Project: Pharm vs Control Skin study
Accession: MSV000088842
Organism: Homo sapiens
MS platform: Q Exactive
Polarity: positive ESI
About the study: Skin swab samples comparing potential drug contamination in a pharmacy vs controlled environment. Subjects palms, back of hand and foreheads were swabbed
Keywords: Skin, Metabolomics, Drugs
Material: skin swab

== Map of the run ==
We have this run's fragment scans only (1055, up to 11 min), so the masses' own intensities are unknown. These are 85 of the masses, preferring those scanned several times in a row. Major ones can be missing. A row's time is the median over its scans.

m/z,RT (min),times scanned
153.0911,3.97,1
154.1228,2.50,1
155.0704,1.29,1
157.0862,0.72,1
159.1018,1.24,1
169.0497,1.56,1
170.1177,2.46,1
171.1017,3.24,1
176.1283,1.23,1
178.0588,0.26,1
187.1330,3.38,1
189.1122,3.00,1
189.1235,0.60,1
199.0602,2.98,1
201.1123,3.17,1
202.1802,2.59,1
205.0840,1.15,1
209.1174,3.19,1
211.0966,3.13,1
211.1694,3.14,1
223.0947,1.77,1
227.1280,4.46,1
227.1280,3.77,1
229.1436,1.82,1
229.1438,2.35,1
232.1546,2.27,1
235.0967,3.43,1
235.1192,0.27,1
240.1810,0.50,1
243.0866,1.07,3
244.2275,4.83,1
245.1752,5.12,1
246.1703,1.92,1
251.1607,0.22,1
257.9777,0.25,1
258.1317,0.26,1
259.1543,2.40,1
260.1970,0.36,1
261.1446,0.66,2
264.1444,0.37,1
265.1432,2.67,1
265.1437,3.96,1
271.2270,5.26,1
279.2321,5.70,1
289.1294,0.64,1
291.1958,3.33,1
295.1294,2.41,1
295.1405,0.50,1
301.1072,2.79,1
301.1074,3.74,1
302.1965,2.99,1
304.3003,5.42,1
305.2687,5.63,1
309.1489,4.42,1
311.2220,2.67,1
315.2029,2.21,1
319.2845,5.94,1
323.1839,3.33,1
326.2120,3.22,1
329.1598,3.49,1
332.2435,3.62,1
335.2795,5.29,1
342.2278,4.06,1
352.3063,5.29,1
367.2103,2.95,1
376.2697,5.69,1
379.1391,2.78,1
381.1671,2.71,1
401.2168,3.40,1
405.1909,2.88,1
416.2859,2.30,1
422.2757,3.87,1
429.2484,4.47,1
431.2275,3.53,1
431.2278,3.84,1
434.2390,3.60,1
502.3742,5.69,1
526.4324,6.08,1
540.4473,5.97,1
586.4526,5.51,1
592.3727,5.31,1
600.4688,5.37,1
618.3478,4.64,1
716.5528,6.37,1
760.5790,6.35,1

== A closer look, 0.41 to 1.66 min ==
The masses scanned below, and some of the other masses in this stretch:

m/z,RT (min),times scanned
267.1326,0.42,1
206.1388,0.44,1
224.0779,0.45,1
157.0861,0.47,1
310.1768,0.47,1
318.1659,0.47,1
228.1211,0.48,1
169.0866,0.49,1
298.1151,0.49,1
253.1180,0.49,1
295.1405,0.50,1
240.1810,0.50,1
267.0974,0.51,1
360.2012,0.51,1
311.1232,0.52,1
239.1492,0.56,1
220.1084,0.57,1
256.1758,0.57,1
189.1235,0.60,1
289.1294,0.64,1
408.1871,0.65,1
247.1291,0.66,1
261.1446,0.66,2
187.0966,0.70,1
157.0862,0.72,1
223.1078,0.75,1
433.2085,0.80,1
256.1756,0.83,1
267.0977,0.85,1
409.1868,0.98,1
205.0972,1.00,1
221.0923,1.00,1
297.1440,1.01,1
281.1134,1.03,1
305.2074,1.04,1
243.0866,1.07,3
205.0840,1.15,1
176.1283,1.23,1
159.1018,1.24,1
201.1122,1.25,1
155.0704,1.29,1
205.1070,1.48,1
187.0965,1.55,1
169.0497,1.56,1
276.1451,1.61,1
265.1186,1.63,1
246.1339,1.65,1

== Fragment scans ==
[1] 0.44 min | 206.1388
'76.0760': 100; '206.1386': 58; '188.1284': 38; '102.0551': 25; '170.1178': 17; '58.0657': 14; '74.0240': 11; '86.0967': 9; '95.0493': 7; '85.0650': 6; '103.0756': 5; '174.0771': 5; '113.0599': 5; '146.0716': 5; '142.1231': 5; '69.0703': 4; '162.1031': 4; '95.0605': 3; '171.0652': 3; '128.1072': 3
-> [M+H]+ of Dexpanthenol (C9H19NO4); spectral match. CC(C)(CO)C(O)C(=O)NCCCO.
Peak assignments: 58.0657 = C3H8N+; 69.0703 = C5H9+; 74.0240 = C2H4NO2+; 76.0760 = C3H10NO+; 85.0650 = C5H9O+; 95.0493 = C6H7O+; 102.0551 = C4H8NO2+ (*C(=O)NCCCO); 103.0756 = C5H11O2+ (*C(O)C(C)(C)CO); 113.0599 = C6H9O2+; 142.1231 = C8H16NO+ (loss of CH2O2 + H2O); 170.1178 = C9H16NO2+ (loss of 2 H2O); 188.1284 = C9H18NO3+ (loss of H2O); 206.1386 = C9H20NO4+ precursor

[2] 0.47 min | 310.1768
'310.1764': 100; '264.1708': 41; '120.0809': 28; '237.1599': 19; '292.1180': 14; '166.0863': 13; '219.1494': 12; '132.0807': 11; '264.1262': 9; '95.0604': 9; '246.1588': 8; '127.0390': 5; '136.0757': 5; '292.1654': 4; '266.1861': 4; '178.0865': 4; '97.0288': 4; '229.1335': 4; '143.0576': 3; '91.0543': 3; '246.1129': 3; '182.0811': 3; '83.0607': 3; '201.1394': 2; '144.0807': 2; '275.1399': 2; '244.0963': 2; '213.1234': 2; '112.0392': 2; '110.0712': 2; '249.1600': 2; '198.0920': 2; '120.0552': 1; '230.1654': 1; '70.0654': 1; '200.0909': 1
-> Likely formula C15H23N3O4 ([M+H]+, ion C15H24N3O4+). Confidence 0.84. Class: Carboxylic acids and derivatives.
Peak assignments: 83.0607 = C4H7N2+; 91.0543 = C7H7+; 95.0604 = C5H7N2+; 97.0288 = C5H5O2+; 110.0712 = C5H8N3+; 112.0392 = C5H6NO2+; 120.0809 = C8H10N+; 127.0390 = C6H7O3+; 132.0807 = C9H10N+; 136.0757 = C8H10NO+; 144.0807 = C10H10N+; 166.0863 = C9H12NO2+; 178.0865 = C10H12NO2+; 182.0811 = C9H12NO3+; 201.1394 = C13H17N2+; 213.1234 = C10H17N2O3+ (loss of C5H7NO); 219.1494 = C13H19N2O+ (loss of C2H5NO3); 229.1335 = C14H17N2O+; 237.1599 = C13H21N2O2+ (loss of C2H3NO2); 246.1129 = C14H16NO3+; 264.1708 = C14H22N3O2+ (loss of CH2O2); 266.1861 = C14H24N3O2+ (loss of CO2); 275.1399 = C15H19N2O3+ (loss of H2O + NH3); 292.1654 = C15H22N3O3+ (loss of H2O); 310.1764 = C15H24N3O4+ precursor

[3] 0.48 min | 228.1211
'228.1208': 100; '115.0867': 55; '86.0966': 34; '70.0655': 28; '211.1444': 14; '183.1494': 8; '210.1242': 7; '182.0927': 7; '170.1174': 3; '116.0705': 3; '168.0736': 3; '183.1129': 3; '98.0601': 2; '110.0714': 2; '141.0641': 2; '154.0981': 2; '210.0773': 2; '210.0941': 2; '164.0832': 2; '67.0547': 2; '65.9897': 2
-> Comes out with scan 1, and the two masses fit one molecule, C9H19NO4, as [M+H]+ there and [M+Na]+ here. So this ion is probably C9H19NNaO4+.

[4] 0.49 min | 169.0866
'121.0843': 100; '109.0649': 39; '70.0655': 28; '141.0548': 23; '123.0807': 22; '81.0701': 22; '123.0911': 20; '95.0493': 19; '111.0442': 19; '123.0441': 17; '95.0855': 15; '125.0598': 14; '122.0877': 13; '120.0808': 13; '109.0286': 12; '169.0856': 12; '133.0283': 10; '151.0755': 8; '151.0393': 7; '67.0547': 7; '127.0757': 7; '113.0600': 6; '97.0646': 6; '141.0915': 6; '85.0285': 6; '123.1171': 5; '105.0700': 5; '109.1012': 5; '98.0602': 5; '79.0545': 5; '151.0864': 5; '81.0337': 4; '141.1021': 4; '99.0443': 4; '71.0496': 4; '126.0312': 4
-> Losses from the precursor: C2H4 to 141.0548, CH2O2 to 123.0807, CH4S to 121.0843, C2H4O2 to 109.0649. Fragments with one fitting formula: 151.0755 C9H11O2+, 141.0915 C8H13O2+, 141.0548 C7H9O3+, 127.0757 C7H11O2+, 125.0598 C7H9O2+, 123.0807 C8H11O+, 123.0441 C7H7O2+, 120.0808 C8H10N+, 113.0600 C6H9O2+, 111.0442 C6H7O2+, 109.1012 C8H13+, 109.0649 C7H9O+, 109.0286 C6H5O2+, 105.0700 C8H9+, 98.0602 C5H8NO+, 97.0646 C6H9O+, 95.0855 C7H11+, 95.0493 C6H7O+, 85.0285 C4H5O2+, 81.0701 C6H9+, 79.0545 C6H7+, 67.0547 C5H7+.

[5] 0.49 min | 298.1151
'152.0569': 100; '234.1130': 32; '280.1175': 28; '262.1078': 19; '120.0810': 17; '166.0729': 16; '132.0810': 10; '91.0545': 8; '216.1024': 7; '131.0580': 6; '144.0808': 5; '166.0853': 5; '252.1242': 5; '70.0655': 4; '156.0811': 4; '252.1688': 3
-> Losses from the precursor: C5H8O4 to 166.0729, C6H10O4 to 152.0569. Fragments with one fitting formula: 166.0729 C6H8N5O+, 144.0808 C10H10N+, 132.0810 C9H10N+, 120.0810 C8H10N+, 91.0545 C7H7+.

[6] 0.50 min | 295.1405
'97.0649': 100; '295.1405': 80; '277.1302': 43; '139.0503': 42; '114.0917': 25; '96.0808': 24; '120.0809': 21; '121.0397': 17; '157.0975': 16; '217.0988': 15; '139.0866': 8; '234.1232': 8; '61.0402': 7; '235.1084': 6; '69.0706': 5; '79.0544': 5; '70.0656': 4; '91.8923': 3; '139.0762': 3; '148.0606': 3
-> Best ion formula, uncertain: C13H19N4O4+. Confidence 0.73.
Peak assignments: 69.0706 = C5H9+; 79.0544 = C6H7+; 96.0808 = C6H10N+; 97.0649 = C6H9O+; 114.0917 = C6H12NO+; 120.0809 = C8H10N+; 121.0397 = C6H5N2O+; 139.0503 = C6H7N2O2+; 139.0866 = C7H11N2O+; 157.0975 = C7H13N2O2+; 234.1232 = C12H16N3O2+ (loss of CH3NO2); 235.1084 = C12H15N2O3+ (loss of CH4N2O); 277.1302 = C13H17N4O3+ (loss of H2O); 295.1405 = C13H19N4O4+ precursor

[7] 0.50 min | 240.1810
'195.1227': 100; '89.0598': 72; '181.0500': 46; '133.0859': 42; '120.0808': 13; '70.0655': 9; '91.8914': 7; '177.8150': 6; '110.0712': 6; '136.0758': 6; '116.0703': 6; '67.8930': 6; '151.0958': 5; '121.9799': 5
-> [M+NH4]+ of C10H22O5; best candidate, uncertain: 3,6,9,12-Tetraoxatetradecan-1-ol, CCOCCOCCOCCOCCO. Confidence 0.61. Class: Organooxygen compounds.
Peak assignments: 89.0598 = C4H9O2+; 151.0958 = C6H15O4+ (loss of C4H11NO); 195.1227 = C8H19O5+ (loss of C2H7N)
Possible structures for C10H22O5 [M+NH4]+ (probability): 3,6,9,12-Tetraoxatetradecan-1-ol, CCOCCOCCOCCOCCO: 0.61; something else: 0.39

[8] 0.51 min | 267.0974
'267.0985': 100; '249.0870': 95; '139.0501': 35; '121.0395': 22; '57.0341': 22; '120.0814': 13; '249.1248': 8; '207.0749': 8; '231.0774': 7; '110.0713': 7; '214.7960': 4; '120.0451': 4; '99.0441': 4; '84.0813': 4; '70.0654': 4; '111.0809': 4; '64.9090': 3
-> The ion is C12H15N2O5+. Confidence 0.97.
Peak assignments: 57.0341 = C3H5O+; 84.0813 = C5H10N+; 99.0441 = C5H7O2+; 120.0451 = C7H6NO+; 120.0814 = C8H10N+; 121.0395 = C6H5N2O+; 139.0501 = C6H7N2O2+; 231.0774 = C12H11N2O3+ (loss of 2 H2O); 249.0870 = C12H13N2O4+ (loss of H2O); 267.0985 = C12H15N2O5+ precursor

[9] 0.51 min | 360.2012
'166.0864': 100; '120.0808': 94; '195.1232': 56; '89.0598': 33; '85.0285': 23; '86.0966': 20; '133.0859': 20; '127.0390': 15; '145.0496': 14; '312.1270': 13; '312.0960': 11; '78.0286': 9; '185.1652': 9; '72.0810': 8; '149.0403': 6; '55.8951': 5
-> Fragments with one fitting formula: 166.0864 C9H12NO2+, 145.0496 C6H9O4+, 133.0859 C6H13O3+, 127.0390 C6H7O3+, 120.0808 C8H10N+, 89.0598 C4H9O2+, 86.0966 C5H12N+, 85.0285 C4H5O2+, 72.0810 C4H10N+. Ranked ion formulas (unconfirmed): C17H30NO7+ 0.36.

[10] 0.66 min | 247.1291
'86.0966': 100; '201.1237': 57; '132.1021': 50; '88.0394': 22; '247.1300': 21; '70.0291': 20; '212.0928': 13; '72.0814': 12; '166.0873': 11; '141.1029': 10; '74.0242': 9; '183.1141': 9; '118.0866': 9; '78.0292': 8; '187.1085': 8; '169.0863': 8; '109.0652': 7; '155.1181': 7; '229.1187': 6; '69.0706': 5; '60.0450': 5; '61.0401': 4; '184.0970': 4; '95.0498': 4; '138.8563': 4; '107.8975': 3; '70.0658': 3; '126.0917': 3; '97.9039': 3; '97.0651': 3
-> Likely formula C10H18N2O5 ([M+H]+, ion C10H19N2O5+). Confidence 0.95.
Peak assignments: 60.0450 = C2H6NO+; 69.0706 = C5H9+; 70.0291 = C3H4NO+; 72.0814 = C4H10N+; 74.0242 = C2H4NO2+; 86.0966 = C5H12N+; 88.0394 = C3H6NO2+; 109.0652 = C7H9O+; 118.0866 = C5H12NO2+; 132.1021 = C6H14NO2+; 141.1029 = C7H13N2O+; 155.1181 = C8H15N2O+ (loss of C2H4O4); 166.0873 = C9H12NO2+; 169.0863 = C9H13O3+ (loss of CH6N2O2); 184.0970 = C9H14NO3+ (loss of CH5NO2); 187.1085 = C8H15N2O3+ (loss of C2H4O2); 201.1237 = C9H17N2O3+ (loss of CH2O2); 212.0928 = C10H14NO4+ (loss of H2O + NH3); 229.1187 = C10H17N2O4+ (loss of H2O); 247.1300 = C10H19N2O5+ precursor
Possible structures for C10H18N2O5 [M+H]+ (probability): beta-Aspartylleucine, CC(C)CC(NC(=O)CC(N)C(=O)O)C(=O)O: 0.43; Asp-Ile, CCC(C)C(NC(=O)C(N)CC(=O)O)C(=O)O: 0.03; something else: 0.54

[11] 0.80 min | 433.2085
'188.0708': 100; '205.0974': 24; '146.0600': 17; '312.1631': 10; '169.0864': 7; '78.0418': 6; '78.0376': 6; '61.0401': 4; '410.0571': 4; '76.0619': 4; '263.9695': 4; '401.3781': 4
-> Likely formula C21H28N4O6 ([M+H]+, ion C21H29N4O6+). Confidence 0.93.
Peak assignments: 146.0600 = C9H8NO+; 169.0864 = C9H13O3+; 188.0708 = C11H10NO2+; 205.0974 = C11H13N2O2+

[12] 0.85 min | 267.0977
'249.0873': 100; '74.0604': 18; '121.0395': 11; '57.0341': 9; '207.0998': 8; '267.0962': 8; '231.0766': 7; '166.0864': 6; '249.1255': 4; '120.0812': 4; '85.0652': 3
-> The ion is C12H15N2O5+. Confidence 0.99.
Peak assignments: 57.0341 = C3H5O+; 74.0604 = C3H8NO+; 121.0395 = C6H5N2O+; 166.0864 = C9H12NO2+; 231.0766 = C12H11N2O3+ (loss of 2 H2O); 249.0873 = C12H13N2O4+ (loss of H2O); 267.0962 = C12H15N2O5+ precursor

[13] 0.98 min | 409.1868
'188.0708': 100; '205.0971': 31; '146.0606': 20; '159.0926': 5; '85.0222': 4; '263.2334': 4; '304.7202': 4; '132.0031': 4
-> The ion is C22H25N4O4+. Confidence 0.99. Class: Indoles and derivatives.
Peak assignments: 146.0606 = C9H8NO+; 159.0926 = C10H11N2+; 188.0708 = C11H10NO2+; 205.0971 = C11H13N2O2+

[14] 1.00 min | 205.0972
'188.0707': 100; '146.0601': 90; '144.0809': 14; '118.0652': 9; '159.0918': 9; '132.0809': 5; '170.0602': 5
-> [M+H]+ of Tryptophan (C11H12N2O2); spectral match. NC(Cc1c[nH]c2ccccc12)C(=O)O Alternative with the same formula: O=C(O)CNCc1c[nH]c2ccccc12.
Peak assignments: 118.0652 = C8H8N+ (loss of C3H5NO2); 132.0809 = C9H10N+ (loss of C2H3NO2); 144.0809 = C10H10N+ (loss of CH3NO2); 146.0601 = C9H8NO+ (loss of C2H5NO); 159.0918 = C10H11N2+ (loss of CH2O2); 170.0602 = C11H8NO+ (loss of H2O + NH3); 188.0707 = C11H10NO2+ (loss of NH3)

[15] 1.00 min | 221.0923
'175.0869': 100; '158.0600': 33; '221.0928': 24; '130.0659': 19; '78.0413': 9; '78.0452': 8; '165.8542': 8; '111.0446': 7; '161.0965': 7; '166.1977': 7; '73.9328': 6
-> Likely formula C11H12N2O3 ([M+H]+, ion C11H13N2O3+). Confidence 0.92.
Peak assignments: 111.0446 = C6H7O2+; 130.0659 = C9H8N+ (loss of C2H5NO3); 158.0600 = C10H8NO+ (loss of CH5NO2); 175.0869 = C10H11N2O+ (loss of CH2O2); 221.0928 = C11H13N2O3+ precursor
Possible structures for C11H12N2O3 [M+H]+ (probability): Oxindolylalanine, NC(CC1C(=O)Nc2ccccc21)C(=O)O: 0.36; O=C(O)C1CC2c3ccccc3NOC2N1: 0.04; 2-(3-amino-2-oxo-3,4-dihydro-1H-quinolin-4-yl)acetic acid, NC1C(=O)Nc2ccccc2C1CC(=O)O: 0.04; O=C(O)C1CC2(O)c3ccccc3NC2N1: 0.03; something else: 0.53

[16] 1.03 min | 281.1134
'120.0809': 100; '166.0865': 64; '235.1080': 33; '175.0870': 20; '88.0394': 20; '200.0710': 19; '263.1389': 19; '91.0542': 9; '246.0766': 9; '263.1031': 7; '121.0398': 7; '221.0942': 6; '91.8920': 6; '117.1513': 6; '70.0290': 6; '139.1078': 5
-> Neutral formula C13H16N2O5 ([M+H]+); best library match Asp-Phe, SMILES NC(CC(=O)O)C(=O)NC(Cc1ccccc1)C(=O)O.
Peak assignments: 70.0290 = C3H4NO+; 88.0394 = C3H6NO2+; 91.0542 = C7H7+ benzyl/tropylium; 120.0809 = C8H10N+ phenylalanine immonium; 166.0865 = C9H12NO2+ (*NC(Cc1ccccc1)C(=O)O); 175.0870 = C10H11N2O+; 200.0710 = C12H10NO2+; 235.1080 = C12H15N2O3+ (loss of CH2O2); 246.0766 = C13H12NO4+ (loss of H2O + NH3); 263.1031 = C13H15N2O4+ (loss of H2O)

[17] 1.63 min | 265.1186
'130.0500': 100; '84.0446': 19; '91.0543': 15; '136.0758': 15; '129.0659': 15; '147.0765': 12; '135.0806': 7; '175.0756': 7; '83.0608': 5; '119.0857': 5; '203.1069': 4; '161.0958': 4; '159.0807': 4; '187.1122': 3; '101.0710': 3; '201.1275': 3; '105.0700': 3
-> Tentative: Phenylacetylglutamine (C13H16N2O4, [M+H]+), N=C(O)CCC(N=C(O)Cc1ccccc1)C(=O)O, or a close isomer. Belongs to Carboxylic acids and derivatives.
Peak assignments: 83.0608 = C4H7N2+; 84.0446 = C4H6NO+; 91.0543 = C7H7+; 101.0710 = C4H9N2O+; 129.0659 = C5H9N2O2+; 130.0500 = C5H8NO3+; 136.0758 = C8H10NO+; 147.0765 = C5H11N2O3+

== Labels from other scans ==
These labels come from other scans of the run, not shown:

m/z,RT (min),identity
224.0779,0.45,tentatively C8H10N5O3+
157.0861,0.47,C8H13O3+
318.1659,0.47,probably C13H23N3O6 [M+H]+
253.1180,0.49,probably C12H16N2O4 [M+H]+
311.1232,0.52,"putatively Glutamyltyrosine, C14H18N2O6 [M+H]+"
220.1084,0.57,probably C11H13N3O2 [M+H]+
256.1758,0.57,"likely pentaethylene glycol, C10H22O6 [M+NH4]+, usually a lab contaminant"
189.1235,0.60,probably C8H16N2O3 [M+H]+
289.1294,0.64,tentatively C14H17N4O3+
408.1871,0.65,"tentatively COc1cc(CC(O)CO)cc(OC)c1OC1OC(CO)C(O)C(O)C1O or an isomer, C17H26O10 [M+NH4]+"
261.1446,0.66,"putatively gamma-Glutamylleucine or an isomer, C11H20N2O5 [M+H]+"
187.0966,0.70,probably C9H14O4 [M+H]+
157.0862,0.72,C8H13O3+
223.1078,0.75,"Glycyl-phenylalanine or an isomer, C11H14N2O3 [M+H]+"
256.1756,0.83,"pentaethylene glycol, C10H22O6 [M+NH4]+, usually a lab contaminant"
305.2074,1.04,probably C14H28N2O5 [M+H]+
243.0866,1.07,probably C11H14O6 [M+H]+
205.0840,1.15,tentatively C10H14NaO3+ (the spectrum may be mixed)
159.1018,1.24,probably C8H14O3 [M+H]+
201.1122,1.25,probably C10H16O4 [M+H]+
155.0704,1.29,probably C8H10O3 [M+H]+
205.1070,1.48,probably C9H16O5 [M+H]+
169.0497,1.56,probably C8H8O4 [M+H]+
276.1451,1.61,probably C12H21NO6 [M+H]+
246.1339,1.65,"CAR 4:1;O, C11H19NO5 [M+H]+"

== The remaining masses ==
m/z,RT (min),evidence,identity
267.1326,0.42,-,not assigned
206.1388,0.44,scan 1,"putatively Dexpanthenol, C9H19NO4 [M+H]+"
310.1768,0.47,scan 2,probably C15H23N3O4 [M+H]+
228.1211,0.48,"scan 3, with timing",probably [M+Na]+ of the molecule that gives 206.1388 (putatively Dexpanthenol)
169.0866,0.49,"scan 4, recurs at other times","not assigned (perhaps background, or a peak's tail)"
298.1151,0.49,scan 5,not assigned
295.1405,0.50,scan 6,tentatively C13H19N4O4+
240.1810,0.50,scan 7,"tentatively 3,6,9,12-Tetraoxatetradecan-1-ol, C10H22O5 [M+NH4]+, usually a lab contaminant"
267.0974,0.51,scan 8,C12H15N2O5+
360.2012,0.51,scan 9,not assigned
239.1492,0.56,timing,"probably [M+H]+ of the molecule that gives 256.1758 (likely pentaethylene glycol), usually a lab contaminant"
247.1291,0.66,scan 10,probably C10H18N2O5 [M+H]+
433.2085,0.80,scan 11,probably C21H28N4O6 [M+H]+
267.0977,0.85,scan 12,C12H15N2O5+
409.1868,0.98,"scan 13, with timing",probably [2M+H]+ of the molecule that gives 205.0972 (putatively Tryptophan or an isomer)
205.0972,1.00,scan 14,"putatively Tryptophan or an isomer, C11H12N2O2 [M+H]+"
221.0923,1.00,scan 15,probably C11H12N2O3 [M+H]+
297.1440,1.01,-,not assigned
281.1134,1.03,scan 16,"putatively Asp-Phe, C13H16N2O5 [M+H]+"
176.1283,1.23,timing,probably [M+NH4]+ of the molecule that gives 159.1018 (C8H14O3)
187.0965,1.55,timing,probably [M+H-H2O]+ of the molecule that gives 205.1070 (C9H16O5)
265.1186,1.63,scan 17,"tentatively Phenylacetylglutamine or an isomer, C13H16N2O4 [M+H]+"

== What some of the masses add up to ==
- At 0.44 min, 2 masses probably come from one molecule, putatively Dexpanthenol (C9H19NO4): 206.1388 [M+H]+ and 228.1211 [M+Na]+.
- At 0.57 min, 2 masses probably come from one molecule, likely pentaethylene glycol (C10H22O6), usually a lab contaminant: 256.1758 [M+NH4]+ and 239.1492 [M+H]+.
- At 1.00 min, 2 masses probably come from one molecule, putatively Tryptophan or an isomer (C11H12N2O2): 205.0972 [M+H]+ and 409.1868 [2M+H]+.
- At 1.24 min, 2 masses probably come from one molecule, C8H14O3: 159.1018 [M+H]+ and 176.1283 [M+NH4]+.
- At 1.48 min, 2 masses probably come from one molecule, C9H16O5: 205.1070 [M+H]+ and 187.0965 [M+H-H2O]+.